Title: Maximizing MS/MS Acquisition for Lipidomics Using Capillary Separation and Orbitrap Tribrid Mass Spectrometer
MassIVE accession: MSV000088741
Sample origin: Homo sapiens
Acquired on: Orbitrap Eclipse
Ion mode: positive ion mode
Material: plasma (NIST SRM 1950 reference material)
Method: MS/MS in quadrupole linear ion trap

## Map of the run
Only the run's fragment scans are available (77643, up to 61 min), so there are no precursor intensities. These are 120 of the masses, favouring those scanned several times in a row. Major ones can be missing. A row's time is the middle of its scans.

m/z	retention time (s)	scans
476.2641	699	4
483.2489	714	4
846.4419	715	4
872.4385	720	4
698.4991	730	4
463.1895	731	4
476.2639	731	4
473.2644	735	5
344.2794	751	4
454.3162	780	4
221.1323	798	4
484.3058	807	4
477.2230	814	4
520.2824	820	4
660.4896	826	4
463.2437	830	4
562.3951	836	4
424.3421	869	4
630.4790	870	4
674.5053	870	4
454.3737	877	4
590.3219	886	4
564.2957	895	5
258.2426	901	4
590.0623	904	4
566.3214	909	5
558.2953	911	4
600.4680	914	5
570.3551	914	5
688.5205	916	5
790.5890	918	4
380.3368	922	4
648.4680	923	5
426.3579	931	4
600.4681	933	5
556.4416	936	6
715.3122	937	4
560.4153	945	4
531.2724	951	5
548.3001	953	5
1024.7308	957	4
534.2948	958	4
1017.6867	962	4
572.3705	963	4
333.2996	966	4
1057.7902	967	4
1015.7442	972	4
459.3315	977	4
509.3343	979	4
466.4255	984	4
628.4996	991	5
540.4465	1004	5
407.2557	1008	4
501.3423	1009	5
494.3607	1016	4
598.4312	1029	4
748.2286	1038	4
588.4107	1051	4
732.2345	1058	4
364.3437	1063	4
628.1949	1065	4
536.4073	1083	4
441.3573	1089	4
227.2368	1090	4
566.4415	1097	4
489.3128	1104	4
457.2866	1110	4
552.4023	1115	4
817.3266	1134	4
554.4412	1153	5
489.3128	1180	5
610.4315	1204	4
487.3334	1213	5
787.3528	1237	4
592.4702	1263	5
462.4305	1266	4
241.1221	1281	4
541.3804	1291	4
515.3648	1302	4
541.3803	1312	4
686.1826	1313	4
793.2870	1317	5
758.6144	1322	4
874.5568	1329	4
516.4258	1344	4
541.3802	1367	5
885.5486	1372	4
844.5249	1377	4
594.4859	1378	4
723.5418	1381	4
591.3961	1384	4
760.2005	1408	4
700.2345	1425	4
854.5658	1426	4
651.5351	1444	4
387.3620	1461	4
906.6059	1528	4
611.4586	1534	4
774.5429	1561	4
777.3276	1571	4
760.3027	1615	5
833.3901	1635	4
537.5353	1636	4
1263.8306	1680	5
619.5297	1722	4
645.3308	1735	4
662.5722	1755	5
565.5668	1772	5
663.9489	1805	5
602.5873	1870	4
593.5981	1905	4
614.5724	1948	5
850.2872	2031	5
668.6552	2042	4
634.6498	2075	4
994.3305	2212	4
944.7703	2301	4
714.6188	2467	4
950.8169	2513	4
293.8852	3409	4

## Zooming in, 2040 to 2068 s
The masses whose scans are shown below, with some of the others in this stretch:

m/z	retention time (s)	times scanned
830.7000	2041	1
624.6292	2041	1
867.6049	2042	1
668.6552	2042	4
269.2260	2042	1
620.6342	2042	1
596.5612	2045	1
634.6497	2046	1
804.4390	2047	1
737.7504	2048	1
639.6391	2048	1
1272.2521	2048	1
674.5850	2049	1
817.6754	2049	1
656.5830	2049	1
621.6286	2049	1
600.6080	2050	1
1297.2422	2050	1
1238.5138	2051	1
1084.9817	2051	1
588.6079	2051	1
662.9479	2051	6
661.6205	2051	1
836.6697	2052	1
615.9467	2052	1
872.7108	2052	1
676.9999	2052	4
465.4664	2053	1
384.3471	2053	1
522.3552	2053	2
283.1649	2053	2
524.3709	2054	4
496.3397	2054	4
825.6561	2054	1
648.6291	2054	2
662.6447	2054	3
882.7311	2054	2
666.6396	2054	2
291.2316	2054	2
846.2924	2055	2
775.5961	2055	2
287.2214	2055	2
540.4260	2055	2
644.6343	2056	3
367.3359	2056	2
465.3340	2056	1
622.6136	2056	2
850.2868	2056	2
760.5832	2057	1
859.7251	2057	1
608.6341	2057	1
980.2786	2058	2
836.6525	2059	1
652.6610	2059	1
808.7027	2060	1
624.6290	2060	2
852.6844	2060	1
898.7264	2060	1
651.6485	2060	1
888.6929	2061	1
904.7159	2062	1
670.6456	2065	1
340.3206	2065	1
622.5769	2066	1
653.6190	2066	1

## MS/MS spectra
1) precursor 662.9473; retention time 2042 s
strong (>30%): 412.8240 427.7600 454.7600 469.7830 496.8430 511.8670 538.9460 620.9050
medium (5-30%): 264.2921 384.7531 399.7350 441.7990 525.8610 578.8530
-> Likely inorganic or metal-containing ion. (p = 0.65)

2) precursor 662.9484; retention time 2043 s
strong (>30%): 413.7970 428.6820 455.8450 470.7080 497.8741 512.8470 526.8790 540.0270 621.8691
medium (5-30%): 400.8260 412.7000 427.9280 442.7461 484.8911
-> Likely inorganic or metal-containing ion. (p = 0.65)

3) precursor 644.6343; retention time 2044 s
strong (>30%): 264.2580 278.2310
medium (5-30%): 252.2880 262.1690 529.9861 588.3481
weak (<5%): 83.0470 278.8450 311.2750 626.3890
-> The ion is C43H82NO2+. This scan alone may not settle the call.

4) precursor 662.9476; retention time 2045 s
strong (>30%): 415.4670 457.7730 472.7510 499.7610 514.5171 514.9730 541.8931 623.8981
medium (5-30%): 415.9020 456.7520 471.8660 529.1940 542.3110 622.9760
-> Likely inorganic or metal-containing ion. (p = 0.65)

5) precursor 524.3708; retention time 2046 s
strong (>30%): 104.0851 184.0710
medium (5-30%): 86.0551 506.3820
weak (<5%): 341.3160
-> The ion is C26H55NO7P+. This scan alone may not settle the call.

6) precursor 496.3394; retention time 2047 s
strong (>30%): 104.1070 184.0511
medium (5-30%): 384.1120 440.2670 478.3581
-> Ion formula probably C24H51NO7P+. (p = 0.68)

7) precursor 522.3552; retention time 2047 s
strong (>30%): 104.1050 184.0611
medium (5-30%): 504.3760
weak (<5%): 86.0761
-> Ion formula probably C26H53NO7P+. This scan alone may not settle the call.

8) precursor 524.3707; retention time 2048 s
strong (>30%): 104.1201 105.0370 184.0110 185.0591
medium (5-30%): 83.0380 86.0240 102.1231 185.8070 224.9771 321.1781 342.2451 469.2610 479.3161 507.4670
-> Ion formula probably C26H55NO7P+. Some main peaks are unassigned, so the spectrum may be mixed.

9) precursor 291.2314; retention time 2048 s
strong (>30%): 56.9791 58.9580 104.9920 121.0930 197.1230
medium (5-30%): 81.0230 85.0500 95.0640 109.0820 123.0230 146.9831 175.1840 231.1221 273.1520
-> No confident formula. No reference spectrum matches.

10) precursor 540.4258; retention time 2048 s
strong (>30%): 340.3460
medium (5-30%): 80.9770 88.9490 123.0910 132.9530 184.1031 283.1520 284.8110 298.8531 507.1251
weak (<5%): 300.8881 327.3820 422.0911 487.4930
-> Ion formula probably C31H58NO6+. Some main peaks are unassigned, so the spectrum may be mixed.

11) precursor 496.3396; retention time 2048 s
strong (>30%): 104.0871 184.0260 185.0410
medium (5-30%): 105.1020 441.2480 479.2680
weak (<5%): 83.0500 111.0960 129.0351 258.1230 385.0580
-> Ion formula probably C24H51NO7P+. This scan alone may not settle the call. Some main peaks are unassigned, so the spectrum may be mixed.

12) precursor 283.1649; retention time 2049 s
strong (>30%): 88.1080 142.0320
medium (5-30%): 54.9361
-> Ion formula probably C14H23N2O4+. This scan alone may not settle the call. Some main peaks are unassigned, so the spectrum may be mixed.

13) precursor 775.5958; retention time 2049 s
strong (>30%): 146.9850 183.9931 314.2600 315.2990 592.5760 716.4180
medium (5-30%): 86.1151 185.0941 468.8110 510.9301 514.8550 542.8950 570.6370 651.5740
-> Probably PC 34:2, C42H80NO8P, as [M+NH4]+. (p = 0.90)

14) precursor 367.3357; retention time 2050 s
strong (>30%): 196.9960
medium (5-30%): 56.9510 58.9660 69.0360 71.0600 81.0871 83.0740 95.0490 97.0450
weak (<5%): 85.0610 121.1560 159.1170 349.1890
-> No confident formula. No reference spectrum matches.

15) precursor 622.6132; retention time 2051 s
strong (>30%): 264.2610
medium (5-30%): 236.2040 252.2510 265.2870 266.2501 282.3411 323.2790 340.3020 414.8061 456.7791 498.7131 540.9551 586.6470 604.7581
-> Ion formula probably C40H80NO3+. Some main peaks are unassigned, so the spectrum may be mixed.

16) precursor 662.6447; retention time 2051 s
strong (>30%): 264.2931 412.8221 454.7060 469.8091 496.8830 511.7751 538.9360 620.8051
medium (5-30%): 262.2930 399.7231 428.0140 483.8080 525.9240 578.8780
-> The ion is C43H84NO3+. This scan alone may not settle the call. Some main peaks are unassigned, so the spectrum may be mixed.

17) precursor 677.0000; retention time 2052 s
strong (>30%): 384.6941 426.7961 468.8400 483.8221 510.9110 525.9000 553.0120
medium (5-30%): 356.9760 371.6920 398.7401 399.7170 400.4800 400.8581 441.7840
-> Likely inorganic or metal-containing ion. (p = 0.65)

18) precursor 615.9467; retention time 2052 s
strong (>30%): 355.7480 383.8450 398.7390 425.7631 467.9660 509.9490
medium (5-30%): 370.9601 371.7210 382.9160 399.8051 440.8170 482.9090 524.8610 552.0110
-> Likely inorganic or metal-containing ion. (p = 0.65)

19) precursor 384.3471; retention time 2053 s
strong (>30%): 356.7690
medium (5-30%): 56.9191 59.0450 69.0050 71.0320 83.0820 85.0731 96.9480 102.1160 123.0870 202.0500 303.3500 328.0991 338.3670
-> Ion formula probably C23H46NO3+. Some main peaks are unassigned, so the spectrum may be mixed.

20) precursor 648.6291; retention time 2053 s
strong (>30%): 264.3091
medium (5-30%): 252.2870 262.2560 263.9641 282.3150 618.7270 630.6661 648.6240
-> Ion formula probably C42H82NO3+. This ion alone may not settle the call. Some main peaks are unassigned, so the spectrum may be mixed.

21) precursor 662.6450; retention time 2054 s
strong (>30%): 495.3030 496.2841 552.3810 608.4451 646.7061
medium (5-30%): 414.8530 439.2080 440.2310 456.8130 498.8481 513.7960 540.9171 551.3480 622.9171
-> The ion is C43H84NO3+. This scan alone may not settle the call. Some main peaks are unassigned, so the spectrum may be mixed.

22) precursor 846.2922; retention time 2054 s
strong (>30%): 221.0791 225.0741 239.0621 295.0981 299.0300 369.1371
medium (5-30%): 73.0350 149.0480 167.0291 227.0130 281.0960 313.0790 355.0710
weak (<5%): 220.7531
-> Likely siloxane background ion. This scan alone may not settle the call. (p = 0.93)

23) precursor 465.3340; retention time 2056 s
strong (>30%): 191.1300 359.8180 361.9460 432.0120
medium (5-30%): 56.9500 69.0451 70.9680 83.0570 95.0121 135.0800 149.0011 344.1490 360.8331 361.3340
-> Ion formula probably C26H50KO4+. This ion alone may not settle the call. Some main peaks are unassigned, so the spectrum may be mixed.

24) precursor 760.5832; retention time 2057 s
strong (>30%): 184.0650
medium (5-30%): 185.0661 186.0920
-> Ion formula probably C42H83NO8P+. This scan alone may not settle the call. (p = 0.75)

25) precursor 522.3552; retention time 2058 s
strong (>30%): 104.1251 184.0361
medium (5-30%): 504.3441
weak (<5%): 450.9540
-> Losses from the precursor: H2O to 504.3441. Peaks explained: 504.3441 C26H51NO6P+, 184.0361 C4H11NO5P+. Ion formula probably C26H53NO7P+. (p = 0.57)

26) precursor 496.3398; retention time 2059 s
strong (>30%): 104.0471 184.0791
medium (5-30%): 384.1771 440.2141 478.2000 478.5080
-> Ion formula probably C24H51NO7P+. This scan alone may not settle the call. Some main peaks are unassigned, so the spectrum may be mixed.

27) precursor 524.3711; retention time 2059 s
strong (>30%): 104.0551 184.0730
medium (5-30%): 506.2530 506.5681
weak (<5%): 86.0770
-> The ion is C26H55NO7P+. (p = 0.98)

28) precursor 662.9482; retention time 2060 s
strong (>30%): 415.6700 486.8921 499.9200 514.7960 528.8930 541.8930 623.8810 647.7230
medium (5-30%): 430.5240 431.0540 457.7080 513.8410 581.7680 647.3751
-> Likely inorganic or metal-containing ion. (p = 0.65)

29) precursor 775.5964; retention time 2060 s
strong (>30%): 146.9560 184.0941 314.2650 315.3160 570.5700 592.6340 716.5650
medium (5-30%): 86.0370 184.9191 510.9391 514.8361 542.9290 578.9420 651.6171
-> Tentatively the lipid PC 34:2 (C42H80NO8P, [M+NH4]+).

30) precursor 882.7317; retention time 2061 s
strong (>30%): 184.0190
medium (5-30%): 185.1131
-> Ion formula probably C52H101NO7P+. This scan alone may not settle the call. Some main peaks are unassigned, so the spectrum may be mixed.

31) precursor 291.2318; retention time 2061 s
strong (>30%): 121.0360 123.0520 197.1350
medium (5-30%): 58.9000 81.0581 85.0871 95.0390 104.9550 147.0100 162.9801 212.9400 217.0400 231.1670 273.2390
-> Ion formula probably C19H31O2+. Some main peaks are unassigned, so the spectrum may be mixed.

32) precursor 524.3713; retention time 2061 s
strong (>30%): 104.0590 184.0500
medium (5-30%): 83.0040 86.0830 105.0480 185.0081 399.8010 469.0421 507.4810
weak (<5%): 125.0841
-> The ion is C26H55NO7P+. This scan alone may not settle the call.

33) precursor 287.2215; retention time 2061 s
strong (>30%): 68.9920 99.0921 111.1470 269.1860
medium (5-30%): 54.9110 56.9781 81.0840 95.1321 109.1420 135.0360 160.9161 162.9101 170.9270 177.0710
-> No confident formula. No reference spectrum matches.

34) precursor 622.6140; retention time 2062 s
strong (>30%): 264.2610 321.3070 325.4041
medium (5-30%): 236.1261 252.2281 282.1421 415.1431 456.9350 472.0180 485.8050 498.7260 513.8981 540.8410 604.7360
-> Ion formula probably C40H80NO3+. This scan alone may not settle the call. Some main peaks are unassigned, so the spectrum may be mixed.

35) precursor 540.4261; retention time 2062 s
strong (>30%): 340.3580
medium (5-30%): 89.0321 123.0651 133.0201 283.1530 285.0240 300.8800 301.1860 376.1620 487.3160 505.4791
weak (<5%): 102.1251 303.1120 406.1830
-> Fragment formulas: 283.1530 C15H23O5+, 123.0651 C4H11O4+. Ion formula probably C31H58NO6+.

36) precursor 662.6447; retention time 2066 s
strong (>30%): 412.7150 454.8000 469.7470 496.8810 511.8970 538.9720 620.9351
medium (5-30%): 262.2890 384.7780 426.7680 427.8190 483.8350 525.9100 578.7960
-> Likely inorganic or metal-containing ion. (p = 0.65)

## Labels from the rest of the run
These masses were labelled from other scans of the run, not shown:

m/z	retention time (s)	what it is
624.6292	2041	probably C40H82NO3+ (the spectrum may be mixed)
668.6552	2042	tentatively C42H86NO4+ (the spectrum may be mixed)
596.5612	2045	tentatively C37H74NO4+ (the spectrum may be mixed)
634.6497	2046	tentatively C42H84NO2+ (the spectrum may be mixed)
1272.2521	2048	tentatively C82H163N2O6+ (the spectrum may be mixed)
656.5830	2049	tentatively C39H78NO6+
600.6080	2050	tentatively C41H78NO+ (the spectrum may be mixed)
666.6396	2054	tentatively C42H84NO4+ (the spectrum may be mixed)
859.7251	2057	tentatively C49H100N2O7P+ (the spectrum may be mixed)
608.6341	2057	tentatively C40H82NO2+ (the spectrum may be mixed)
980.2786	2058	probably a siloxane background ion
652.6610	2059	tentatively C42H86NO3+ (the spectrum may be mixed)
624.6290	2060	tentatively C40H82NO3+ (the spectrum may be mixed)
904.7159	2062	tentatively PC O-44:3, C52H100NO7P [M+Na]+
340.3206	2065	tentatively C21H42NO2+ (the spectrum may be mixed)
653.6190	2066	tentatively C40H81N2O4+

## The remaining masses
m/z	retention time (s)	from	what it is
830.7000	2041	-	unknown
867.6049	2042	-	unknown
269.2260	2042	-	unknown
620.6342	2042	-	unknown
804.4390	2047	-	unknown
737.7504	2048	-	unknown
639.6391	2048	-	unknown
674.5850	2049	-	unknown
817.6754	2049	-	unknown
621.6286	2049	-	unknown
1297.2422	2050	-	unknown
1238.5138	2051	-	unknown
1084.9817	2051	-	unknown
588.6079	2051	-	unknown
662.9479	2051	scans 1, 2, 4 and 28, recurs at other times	probably an inorganic or metal-containing ion (perhaps background, or a peak's tail)
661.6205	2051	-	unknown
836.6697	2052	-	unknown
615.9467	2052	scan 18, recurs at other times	probably an inorganic or metal-containing ion (perhaps background, or a peak's tail)
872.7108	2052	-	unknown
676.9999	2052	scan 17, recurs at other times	probably an inorganic or metal-containing ion (perhaps background, or a peak's tail)
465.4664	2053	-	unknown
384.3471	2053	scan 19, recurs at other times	tentatively C23H46NO3+ (the spectrum may be mixed) (perhaps background, or a peak's tail)
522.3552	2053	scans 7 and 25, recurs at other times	tentatively C26H53NO7P+ (perhaps background, or a peak's tail)
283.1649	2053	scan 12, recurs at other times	tentatively C14H23N2O4+ (the spectrum may be mixed) (perhaps background, or a peak's tail)
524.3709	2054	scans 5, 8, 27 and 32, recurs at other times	probably C26H55NO7P+ (perhaps background, or a peak's tail)
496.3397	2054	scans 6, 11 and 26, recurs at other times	tentatively C24H51NO7P+ (perhaps background, or a peak's tail)
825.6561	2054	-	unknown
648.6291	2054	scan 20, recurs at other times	tentatively C42H82NO3+ (the spectrum may be mixed) (perhaps background, or a peak's tail)
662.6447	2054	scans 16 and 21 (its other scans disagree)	probably C43H84NO3+ (the spectrum may be mixed)
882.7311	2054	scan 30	tentatively C52H101NO7P+ (the spectrum may be mixed)
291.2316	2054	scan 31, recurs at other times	tentatively C19H31O2+ (the spectrum may be mixed) (perhaps background, or a peak's tail)
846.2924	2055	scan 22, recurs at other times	probably a siloxane background ion (perhaps background, or a peak's tail)
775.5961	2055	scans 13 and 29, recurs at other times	likely PC 34:2, C42H80NO8P [M+NH4]+ (perhaps background, or a peak's tail)
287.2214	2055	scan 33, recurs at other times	unknown (perhaps background, or a peak's tail)
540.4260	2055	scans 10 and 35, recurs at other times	tentatively C31H58NO6+ (the spectrum may be mixed) (perhaps background, or a peak's tail)
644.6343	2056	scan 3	probably C43H82NO2+
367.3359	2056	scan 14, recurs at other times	unknown (perhaps background, or a peak's tail)
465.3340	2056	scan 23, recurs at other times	tentatively C26H50KO4+ (the spectrum may be mixed) (perhaps background, or a peak's tail)
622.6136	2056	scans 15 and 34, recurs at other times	tentatively C40H80NO3+ (the spectrum may be mixed) (perhaps background, or a peak's tail)
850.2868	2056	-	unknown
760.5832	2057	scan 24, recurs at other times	tentatively C42H83NO8P+ (perhaps background, or a peak's tail)
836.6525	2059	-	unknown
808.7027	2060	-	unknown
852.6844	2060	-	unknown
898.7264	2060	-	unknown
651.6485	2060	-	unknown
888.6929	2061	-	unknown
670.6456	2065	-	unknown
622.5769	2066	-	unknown